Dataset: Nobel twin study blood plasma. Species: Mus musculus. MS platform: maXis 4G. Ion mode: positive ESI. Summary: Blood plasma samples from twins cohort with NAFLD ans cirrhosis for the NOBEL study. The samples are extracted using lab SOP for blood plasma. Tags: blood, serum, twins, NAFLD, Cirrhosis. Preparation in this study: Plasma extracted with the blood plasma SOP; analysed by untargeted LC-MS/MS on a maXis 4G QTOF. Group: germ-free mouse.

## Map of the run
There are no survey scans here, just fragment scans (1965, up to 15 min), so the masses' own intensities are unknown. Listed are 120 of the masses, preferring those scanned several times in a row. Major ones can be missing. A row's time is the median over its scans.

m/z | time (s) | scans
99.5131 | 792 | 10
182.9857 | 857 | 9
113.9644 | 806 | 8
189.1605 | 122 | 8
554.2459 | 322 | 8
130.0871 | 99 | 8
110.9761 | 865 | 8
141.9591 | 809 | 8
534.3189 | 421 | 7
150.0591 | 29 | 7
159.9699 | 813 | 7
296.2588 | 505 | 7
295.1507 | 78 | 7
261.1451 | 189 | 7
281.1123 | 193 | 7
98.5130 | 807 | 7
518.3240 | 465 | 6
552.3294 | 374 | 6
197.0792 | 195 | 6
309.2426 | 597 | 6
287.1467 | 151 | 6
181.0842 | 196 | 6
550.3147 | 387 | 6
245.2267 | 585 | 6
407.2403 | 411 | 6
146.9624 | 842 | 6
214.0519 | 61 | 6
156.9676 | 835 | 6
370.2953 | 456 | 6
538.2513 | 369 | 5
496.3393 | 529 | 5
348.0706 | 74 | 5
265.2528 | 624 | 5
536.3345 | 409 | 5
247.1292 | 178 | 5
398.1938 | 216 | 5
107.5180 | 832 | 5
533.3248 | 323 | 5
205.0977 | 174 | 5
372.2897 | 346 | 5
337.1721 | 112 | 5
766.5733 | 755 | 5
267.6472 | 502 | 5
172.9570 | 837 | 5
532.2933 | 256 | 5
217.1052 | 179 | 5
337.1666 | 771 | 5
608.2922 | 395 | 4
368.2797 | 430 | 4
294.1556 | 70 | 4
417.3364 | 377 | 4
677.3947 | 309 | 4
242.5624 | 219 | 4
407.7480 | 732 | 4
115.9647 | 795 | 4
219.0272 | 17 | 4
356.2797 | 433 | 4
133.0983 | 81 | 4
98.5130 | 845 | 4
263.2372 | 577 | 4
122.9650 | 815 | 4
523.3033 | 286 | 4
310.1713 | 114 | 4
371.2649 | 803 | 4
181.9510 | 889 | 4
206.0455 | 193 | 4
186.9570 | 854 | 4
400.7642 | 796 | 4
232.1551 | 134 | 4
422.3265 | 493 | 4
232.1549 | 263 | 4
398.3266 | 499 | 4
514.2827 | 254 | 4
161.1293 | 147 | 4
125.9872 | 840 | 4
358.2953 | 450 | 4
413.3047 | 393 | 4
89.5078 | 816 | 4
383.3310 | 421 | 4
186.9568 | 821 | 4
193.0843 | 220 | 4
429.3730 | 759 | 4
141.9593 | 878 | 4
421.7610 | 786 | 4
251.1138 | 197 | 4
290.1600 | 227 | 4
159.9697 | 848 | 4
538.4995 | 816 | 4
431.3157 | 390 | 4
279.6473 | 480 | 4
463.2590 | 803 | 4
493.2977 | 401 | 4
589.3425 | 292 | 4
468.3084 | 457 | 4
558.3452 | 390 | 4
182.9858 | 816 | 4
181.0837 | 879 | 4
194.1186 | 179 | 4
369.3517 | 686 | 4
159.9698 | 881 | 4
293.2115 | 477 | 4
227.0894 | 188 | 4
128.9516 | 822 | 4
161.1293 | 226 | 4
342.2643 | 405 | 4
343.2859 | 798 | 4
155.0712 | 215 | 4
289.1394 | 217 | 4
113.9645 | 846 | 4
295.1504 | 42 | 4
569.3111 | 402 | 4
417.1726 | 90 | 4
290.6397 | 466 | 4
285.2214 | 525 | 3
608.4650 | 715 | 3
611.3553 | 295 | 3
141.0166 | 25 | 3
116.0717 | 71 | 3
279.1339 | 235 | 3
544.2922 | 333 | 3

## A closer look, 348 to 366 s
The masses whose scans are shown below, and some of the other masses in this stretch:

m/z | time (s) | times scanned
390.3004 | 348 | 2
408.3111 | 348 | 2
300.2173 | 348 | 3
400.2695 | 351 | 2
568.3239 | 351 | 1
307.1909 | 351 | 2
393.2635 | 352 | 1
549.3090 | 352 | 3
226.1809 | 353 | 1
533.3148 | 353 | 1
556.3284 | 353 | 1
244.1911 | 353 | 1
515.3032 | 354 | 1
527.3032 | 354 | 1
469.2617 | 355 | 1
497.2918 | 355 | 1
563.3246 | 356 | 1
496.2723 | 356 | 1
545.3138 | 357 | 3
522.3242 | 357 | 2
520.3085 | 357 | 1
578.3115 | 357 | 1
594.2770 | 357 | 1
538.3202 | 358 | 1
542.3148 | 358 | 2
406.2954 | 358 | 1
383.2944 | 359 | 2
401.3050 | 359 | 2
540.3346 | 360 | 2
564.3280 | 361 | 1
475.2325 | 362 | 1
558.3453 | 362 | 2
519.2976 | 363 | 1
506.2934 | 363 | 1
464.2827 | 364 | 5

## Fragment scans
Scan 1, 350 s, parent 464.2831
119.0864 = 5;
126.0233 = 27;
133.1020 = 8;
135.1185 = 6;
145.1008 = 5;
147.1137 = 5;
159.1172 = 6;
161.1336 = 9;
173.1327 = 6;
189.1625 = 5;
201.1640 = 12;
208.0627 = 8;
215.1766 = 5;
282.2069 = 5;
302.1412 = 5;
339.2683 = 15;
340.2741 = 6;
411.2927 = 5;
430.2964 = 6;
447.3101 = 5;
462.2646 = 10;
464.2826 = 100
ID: The ion is C26H42NO4S+. Confidence 0.99.
Assigned peaks: 119.0864: C9H11+ | 126.0233: C2H8NO3S+ | 133.1020: C10H13+ | 135.1185: C10H15+ | 159.1172: C12H15+ | 161.1336: C12H17+ | 173.1327: C13H17+ | 201.1640: C15H21+ | 282.2069: C16H28NO3+ | 302.1412: C17H20NO4+ | 339.2683: C24H35O+ | 430.2964: C26H40NO4+ | 464.2826: C26H42NO4S+ (precursor)

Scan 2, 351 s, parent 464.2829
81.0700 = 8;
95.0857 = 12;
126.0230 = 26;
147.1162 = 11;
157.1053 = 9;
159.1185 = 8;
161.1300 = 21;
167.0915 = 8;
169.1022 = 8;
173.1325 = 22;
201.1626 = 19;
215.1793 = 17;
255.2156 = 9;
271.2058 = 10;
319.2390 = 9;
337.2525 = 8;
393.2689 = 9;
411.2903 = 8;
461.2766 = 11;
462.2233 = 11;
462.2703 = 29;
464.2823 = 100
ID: By mass alone: 173.1325 C13H17+, 169.1022 C13H13+, 159.1185 C12H15+, 95.0857 C7H11+, 81.0700 C6H9+.

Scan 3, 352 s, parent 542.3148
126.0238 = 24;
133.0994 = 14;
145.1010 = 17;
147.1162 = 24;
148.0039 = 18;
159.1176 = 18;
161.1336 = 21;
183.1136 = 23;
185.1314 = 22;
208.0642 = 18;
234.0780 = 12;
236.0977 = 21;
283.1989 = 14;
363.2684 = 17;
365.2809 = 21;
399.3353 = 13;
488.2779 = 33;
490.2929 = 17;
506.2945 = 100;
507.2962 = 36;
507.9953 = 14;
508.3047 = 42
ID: The ion is C28H48NO7S+. Confidence 0.90.
Assigned peaks: 145.1010: C11H13+ | 159.1176: C12H15+ | 161.1336: C12H17+ | 208.0642: C7H14NO4S+ | 234.0780: C12H12NO4+ | 363.2684: C26H35O+ | 506.2945: C28H44NO5S+
Possible structures for C28H47NO7S [M+H]+ (probability): CC(=O)OC1CCC2(C)C(C1)CC(O)C1C2CCC2(C)C(C(C)CCC(=O)NCCS(=O)(=O)O)CCC12 (0.15) | CC1(CCC(=O)NCCS(=O)(=O)O)CCCC23C(O)CC4C(C(O)CC5CC(O)CCC54C)C2CCC13 (0.10) | CC(CCC(=O)N1CCC(S(=O)(=O)O)C1)C1CCC2C3C(O)CC4CC(O)CCC4(C)C3CC(O)C12C (0.06) | CC(CCC(=O)NCCS(=O)(=O)O)C1CCC23C(C)OC4CC5CC(O)CCC5(C)C(CC(O)C12C)C43 (0.04) | CC(CCC(=O)NC1(CS(=O)(=O)O)CC1)C1CCC2C3C(O)CC4CC(O)CCC4(C)C3CC(O)C12C (0.04) | something else (0.61)

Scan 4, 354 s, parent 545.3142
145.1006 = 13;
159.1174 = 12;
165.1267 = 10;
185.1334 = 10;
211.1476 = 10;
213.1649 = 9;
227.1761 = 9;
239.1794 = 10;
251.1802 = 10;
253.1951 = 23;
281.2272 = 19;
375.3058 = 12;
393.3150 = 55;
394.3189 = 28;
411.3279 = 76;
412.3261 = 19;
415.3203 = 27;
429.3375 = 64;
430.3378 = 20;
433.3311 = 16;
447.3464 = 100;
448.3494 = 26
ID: The ion is C28H49O8S+.

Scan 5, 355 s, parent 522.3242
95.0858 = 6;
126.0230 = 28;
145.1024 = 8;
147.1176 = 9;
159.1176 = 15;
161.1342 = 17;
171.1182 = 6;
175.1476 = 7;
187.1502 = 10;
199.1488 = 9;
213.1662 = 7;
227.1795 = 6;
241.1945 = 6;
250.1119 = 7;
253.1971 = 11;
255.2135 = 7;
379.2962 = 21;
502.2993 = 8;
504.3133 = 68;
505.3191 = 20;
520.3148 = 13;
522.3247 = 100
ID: Ion formula probably C29H48NO5S+. This scan alone may not settle the call.

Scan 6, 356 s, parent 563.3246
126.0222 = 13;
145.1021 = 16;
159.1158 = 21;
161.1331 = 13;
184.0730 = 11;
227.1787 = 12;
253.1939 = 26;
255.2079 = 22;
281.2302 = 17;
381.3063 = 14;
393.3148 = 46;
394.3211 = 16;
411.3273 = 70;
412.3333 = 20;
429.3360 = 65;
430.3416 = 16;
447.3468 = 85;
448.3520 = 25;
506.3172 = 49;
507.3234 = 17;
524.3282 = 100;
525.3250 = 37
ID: Ion C28H51O9S+, likely [M+H]+ of C28H50O9S; structure open.

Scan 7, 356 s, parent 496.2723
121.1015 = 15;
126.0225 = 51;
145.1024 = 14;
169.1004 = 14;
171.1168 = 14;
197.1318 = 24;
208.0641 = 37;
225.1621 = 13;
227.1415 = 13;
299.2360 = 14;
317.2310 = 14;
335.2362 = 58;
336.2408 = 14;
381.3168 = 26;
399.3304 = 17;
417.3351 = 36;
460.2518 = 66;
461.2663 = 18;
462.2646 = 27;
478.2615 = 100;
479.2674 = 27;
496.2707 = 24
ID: Ion C26H42NO6S+, likely [M+H]+ of C26H41NO6S; structure open.

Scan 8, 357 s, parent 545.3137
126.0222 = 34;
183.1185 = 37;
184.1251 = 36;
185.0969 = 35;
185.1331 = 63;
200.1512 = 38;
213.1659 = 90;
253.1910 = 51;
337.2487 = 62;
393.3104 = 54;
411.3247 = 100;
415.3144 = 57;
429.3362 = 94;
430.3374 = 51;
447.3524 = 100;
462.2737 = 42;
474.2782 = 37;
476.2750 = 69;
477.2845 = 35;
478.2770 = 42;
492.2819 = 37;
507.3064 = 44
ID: Comes out with scan 6, and the two masses fit one molecule, C28H50O9S, as [M+H]+ there and [M+H-H2O]+ here. The ion is then C28H49O8S+.

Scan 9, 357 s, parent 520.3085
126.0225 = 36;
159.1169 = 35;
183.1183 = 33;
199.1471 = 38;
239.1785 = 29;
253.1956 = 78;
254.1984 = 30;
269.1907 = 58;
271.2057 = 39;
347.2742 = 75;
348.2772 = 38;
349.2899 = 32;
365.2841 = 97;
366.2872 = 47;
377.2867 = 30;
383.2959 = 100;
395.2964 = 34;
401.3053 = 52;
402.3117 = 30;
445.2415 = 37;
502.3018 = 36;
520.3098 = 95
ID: Precursor loses H2O to 502.3018. By mass alone: 159.1169 C12H15+.

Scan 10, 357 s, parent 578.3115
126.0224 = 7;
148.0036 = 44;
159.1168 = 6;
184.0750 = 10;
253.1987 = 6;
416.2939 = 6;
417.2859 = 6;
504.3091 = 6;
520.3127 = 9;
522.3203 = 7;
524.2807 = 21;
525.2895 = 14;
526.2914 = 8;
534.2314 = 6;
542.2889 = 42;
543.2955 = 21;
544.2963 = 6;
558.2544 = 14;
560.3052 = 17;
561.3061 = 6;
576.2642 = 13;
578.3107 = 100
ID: Precursor loses H2O to 560.3052, 3 H2O to 524.2807.

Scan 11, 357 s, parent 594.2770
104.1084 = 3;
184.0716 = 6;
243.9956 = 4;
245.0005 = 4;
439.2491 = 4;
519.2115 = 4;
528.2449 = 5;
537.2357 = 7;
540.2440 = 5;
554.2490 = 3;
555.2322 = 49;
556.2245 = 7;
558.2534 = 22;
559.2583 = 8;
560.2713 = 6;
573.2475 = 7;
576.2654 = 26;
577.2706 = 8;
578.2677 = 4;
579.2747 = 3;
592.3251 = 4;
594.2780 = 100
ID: C31H38ClFN7O2+ fits the precursor's mass; [M+H]+ of C31H37ClFN7O2. Structure not assigned.
Assigned peaks: 104.1084: C5H14NO+ | 245.0005: C6H3ClFN6O2+ | 519.2115: C28H29ClFN6O+ | 537.2357: C29H33ClFN5O2+• | 554.2490: C28H34ClFN7O2+ | 558.2534: C31H35ClN6O2+• | 576.2654: C31H36ClFN7O+ | 594.2780: C31H38ClFN7O2+ (precursor)

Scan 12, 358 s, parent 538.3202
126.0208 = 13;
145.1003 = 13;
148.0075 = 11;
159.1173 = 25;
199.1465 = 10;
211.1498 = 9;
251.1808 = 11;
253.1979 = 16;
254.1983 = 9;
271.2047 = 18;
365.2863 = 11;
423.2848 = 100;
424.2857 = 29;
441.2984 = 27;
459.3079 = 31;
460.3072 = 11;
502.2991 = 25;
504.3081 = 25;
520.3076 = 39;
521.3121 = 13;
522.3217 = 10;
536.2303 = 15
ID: By mass alone: 159.1173 C12H15+.

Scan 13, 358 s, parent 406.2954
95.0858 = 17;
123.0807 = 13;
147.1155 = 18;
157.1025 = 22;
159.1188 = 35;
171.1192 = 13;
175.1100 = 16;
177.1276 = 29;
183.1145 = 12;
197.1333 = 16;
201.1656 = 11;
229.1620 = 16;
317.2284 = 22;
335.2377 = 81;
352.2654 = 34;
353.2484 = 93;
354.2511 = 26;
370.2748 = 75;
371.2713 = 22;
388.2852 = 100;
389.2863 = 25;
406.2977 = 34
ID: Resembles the [M+H]+ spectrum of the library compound (CC(CCC(=O)O)C1CCC2C3C(=O)C(O)C4CC(O)CCC4(C)C3CCC12C, m/z 407.2792); the precursor differs by +HN -O. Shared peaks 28, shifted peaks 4. That gives C24H39NO4 ([M+H]+). Treat the relationship as a lead only.
Assigned peaks: 95.0858: C7H11+ | 123.0807: C8H11O+ | 157.1025: C12H13+ | 177.1276: C12H17O+ | 197.1333: C15H17+ | 317.2284: C24H29+ | 335.2377: C24H31O+ | 352.2654: C24H34NO+ | 353.2484: C24H33O2+ | 370.2748: C24H36NO2+ | 388.2852: C24H38NO3+ | 406.2977: C24H40NO4+ (precursor)

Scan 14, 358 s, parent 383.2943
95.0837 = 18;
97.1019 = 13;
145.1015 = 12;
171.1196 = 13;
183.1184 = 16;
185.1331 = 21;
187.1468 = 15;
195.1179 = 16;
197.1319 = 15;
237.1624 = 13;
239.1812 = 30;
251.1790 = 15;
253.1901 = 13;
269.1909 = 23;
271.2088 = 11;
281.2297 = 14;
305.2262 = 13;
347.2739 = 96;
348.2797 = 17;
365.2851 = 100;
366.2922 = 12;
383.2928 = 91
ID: Precursor loses H2O to 365.2851, 2 H2O to 347.2739. Ranked ion formulas (unconfirmed): C26H39O2+ 0.95. If C26H39O2+: assigned product ions: 365.2851 C26H37O+, 347.2739 C26H35+, 269.1909 C19H25O+, 239.1812 C18H23+, 195.1179 C15H15+, 185.1331 C14H17+, 183.1184 C14H15+, 145.1015 C11H13+, 97.1019 C7H13+.

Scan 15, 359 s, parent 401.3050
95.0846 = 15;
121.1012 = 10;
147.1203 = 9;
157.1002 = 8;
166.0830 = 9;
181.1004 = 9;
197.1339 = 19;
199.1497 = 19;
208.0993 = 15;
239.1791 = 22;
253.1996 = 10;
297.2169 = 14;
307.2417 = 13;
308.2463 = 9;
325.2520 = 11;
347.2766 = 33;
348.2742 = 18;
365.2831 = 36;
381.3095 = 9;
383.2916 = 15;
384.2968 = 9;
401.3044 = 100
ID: By mass alone: 121.1012 C9H13+.

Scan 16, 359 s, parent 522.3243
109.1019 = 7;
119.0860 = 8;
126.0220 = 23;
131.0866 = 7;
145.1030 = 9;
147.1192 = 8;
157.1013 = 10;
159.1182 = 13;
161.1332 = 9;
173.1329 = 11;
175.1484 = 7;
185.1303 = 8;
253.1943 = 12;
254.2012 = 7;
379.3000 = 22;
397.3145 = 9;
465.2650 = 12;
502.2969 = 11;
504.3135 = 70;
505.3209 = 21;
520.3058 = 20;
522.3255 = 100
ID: Ion formula probably C29H48NO5S+. This scan alone may not settle the call.

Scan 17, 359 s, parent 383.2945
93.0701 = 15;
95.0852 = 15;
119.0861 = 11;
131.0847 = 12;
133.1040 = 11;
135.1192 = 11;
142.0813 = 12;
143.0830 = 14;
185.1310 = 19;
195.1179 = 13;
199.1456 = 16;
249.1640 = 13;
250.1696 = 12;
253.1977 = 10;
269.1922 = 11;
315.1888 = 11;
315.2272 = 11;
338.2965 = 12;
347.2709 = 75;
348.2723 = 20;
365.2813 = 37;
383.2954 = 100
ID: Ion formula probably C26H39O2+.

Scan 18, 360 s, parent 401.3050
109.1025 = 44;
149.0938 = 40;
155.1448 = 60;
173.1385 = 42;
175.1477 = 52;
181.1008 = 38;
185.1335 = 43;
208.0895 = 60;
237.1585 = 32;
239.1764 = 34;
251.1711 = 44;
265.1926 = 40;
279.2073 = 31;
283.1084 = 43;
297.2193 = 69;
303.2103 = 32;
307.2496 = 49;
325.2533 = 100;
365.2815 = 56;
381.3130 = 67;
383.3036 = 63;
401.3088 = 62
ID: The ion is C26H41O3+.

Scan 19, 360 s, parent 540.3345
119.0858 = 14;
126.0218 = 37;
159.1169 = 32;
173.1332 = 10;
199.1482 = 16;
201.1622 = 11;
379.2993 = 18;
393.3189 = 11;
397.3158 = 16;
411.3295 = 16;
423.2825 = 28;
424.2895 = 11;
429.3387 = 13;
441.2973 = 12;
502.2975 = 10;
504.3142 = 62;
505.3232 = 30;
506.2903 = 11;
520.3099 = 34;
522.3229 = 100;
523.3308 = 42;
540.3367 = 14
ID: Ion formula probably C29H50NO6S+. This scan alone may not settle the call. Confidence 0.79.
Assigned peaks: 119.0858: C9H11+ | 126.0218: C2H8NO3S+ | 159.1169: C12H15+ | 173.1332: C13H17+ | 199.1482: C15H19+ | 397.3158: C24H45O2S+ | 423.2825: C24H41NO3S+• | 424.2895: C24H42NO3S+ | 429.3387: C28H45O3+ | 504.3142: C29H46NO4S+ | 505.3232: C29H47NO4S+• | 540.3367: C29H50NO6S+ (precursor)

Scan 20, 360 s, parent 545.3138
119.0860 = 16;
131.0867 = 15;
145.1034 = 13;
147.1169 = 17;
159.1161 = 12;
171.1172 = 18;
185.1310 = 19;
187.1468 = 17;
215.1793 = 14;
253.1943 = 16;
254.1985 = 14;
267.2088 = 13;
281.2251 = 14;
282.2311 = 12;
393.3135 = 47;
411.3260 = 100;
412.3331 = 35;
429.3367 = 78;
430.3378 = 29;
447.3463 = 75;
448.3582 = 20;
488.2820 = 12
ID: Appears at about the same time as scan 6, and the two masses fit one molecule, C28H50O9S, as [M+H]+ there and [M+H-H2O]+ here. So this ion is probably C28H49O8S+.

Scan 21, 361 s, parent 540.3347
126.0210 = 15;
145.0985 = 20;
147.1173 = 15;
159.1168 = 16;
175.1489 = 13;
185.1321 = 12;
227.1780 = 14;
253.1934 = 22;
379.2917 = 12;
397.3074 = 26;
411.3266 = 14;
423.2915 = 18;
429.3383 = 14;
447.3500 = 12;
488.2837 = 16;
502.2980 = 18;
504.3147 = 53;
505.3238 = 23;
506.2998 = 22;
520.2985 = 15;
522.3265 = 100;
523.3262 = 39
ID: Ion formula probably C29H50NO6S+. Confidence 0.81.
Assigned peaks: 147.1173: C11H15+ | 159.1168: C12H15+ | 175.1489: C13H19+ | 379.2917: C23H41NOS+• | 411.3266: C28H43O2+ | 423.2915: C28H39O3+ | 429.3383: C28H45O3+ | 447.3500: C28H47O4+ | 488.2837: C28H42NO4S+ | 504.3147: C29H46NO4S+ | 505.3238: C29H47NO4S+• | 522.3265: C29H48NO5S+

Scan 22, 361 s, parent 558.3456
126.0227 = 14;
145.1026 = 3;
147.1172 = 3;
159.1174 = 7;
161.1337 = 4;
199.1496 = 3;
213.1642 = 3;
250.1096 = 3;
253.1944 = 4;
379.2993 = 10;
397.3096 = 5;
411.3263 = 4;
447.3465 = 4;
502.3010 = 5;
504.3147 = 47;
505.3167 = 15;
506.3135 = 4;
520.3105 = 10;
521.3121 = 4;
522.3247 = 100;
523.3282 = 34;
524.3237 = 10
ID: Ion C29H52NO7S+, likely [M+H]+ of C29H51NO7S; structure open. Confidence 0.97.
Assigned peaks: 126.0227: C2H8NO3S+ | 159.1174: C12H15+ | 161.1337: C12H17+ | 522.3247: C29H48NO5S+

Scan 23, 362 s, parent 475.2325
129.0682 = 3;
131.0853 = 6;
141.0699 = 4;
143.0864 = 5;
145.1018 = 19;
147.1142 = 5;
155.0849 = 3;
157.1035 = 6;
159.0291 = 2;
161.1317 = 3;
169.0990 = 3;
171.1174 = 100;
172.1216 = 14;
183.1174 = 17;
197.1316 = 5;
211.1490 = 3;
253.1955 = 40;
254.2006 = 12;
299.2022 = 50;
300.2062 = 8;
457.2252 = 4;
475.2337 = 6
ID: Ion C26H35O8+, likely [M+H]+ of C26H34O8; structure open. Confidence 0.91.
Assigned peaks: 131.0853: C10H11+ | 143.0864: C11H11+ | 145.1018: C11H13+ | 171.1174: C13H15+ | 183.1174: C14H15+ | 253.1955: C19H25+ | 299.2022: C20H27O2+ | 457.2252: C26H33O7+ | 475.2337: C26H35O8+ (precursor)

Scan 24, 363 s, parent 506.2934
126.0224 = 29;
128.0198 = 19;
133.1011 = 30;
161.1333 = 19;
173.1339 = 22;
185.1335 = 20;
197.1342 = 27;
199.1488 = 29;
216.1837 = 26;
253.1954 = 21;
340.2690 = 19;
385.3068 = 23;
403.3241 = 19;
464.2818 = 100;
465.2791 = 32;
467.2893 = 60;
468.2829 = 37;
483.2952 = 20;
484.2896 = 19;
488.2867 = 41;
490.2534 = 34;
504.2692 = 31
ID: Ion formula probably C28H44NO5S+. This scan alone may not settle the call.

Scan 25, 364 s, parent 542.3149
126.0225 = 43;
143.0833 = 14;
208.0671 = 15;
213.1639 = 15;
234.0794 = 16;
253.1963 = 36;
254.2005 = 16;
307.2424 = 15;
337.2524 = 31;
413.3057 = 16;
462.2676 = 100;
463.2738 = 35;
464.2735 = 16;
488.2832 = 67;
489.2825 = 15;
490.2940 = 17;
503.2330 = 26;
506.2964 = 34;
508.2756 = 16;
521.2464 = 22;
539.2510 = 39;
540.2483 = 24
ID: Ion C28H48NO7S+, likely [M+H]+ of C28H47NO7S; structure open. This scan alone may not settle the call. Confidence 0.74.
Assigned peaks: 126.0225: C2H8NO3S+ | 213.1639: C16H21+ | 234.0794: C9H16NO4S+ | 253.1963: C19H25+ | 413.3057: C27H41O3+ | 506.2964: C28H44NO5S+ | 508.2756: C27H42NO6S+
Possible structures for C28H47NO7S [M+H]+ (probability): CC(C=CC(C)C1CCC2C3C(O)CC4CC(O)CCC4(C)C3CC(O)C12C)C(=O)NCCS(=O)(=O)O (in silico) (0.12) | something else (0.88)

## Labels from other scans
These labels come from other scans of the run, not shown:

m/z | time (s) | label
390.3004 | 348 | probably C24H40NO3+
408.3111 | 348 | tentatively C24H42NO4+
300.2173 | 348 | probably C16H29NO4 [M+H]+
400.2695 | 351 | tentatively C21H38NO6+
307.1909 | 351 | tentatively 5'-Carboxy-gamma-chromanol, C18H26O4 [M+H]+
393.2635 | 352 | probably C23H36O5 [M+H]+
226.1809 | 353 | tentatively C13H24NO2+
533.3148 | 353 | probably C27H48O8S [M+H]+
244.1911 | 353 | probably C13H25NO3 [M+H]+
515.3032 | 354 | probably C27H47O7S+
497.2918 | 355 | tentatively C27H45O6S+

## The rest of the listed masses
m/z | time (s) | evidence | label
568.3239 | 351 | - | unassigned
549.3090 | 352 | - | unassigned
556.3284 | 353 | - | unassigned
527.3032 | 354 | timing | probably [M+H-2H2O]+ of the molecule that gives 563.3246 (C28H50O9S)
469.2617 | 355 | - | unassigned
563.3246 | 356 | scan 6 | probably C28H50O9S [M+H]+
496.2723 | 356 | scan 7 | probably C26H41NO6S [M+H]+
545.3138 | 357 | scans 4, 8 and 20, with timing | probably [M+H-H2O]+ of the molecule that gives 563.3246 (C28H50O9S)
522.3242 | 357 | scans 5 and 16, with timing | probably [M+H-2H2O]+ of the molecule that gives 558.3453 (C29H51NO7S)
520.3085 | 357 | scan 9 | unassigned
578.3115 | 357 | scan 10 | unassigned
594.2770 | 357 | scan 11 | probably C31H37ClFN7O2 [M+H]+
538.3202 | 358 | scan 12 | unassigned
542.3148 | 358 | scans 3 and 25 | probably C28H47NO7S [M+H]+
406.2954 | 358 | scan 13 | probably C24H39NO4 [M+H]+
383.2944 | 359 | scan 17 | tentatively C26H39O2+
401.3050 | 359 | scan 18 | probably C26H41O3+
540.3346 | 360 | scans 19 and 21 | tentatively C29H50NO6S+
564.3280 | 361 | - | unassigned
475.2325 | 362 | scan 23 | probably C26H34O8 [M+H]+
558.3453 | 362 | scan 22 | probably C29H51NO7S [M+H]+
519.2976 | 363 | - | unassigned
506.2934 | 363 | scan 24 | tentatively C28H44NO5S+
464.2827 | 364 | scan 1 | C26H42NO4S+

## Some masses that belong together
- At 356 s, 3 masses probably come from one molecule, C28H50O9S: 563.3246 [M+H]+, 545.3138 [M+H-H2O]+ and 527.3032 [M+H-2H2O]+.
- At 362 s, 2 masses probably come from one molecule, C29H51NO7S: 558.3453 [M+H]+ and 522.3242 [M+H-2H2O]+.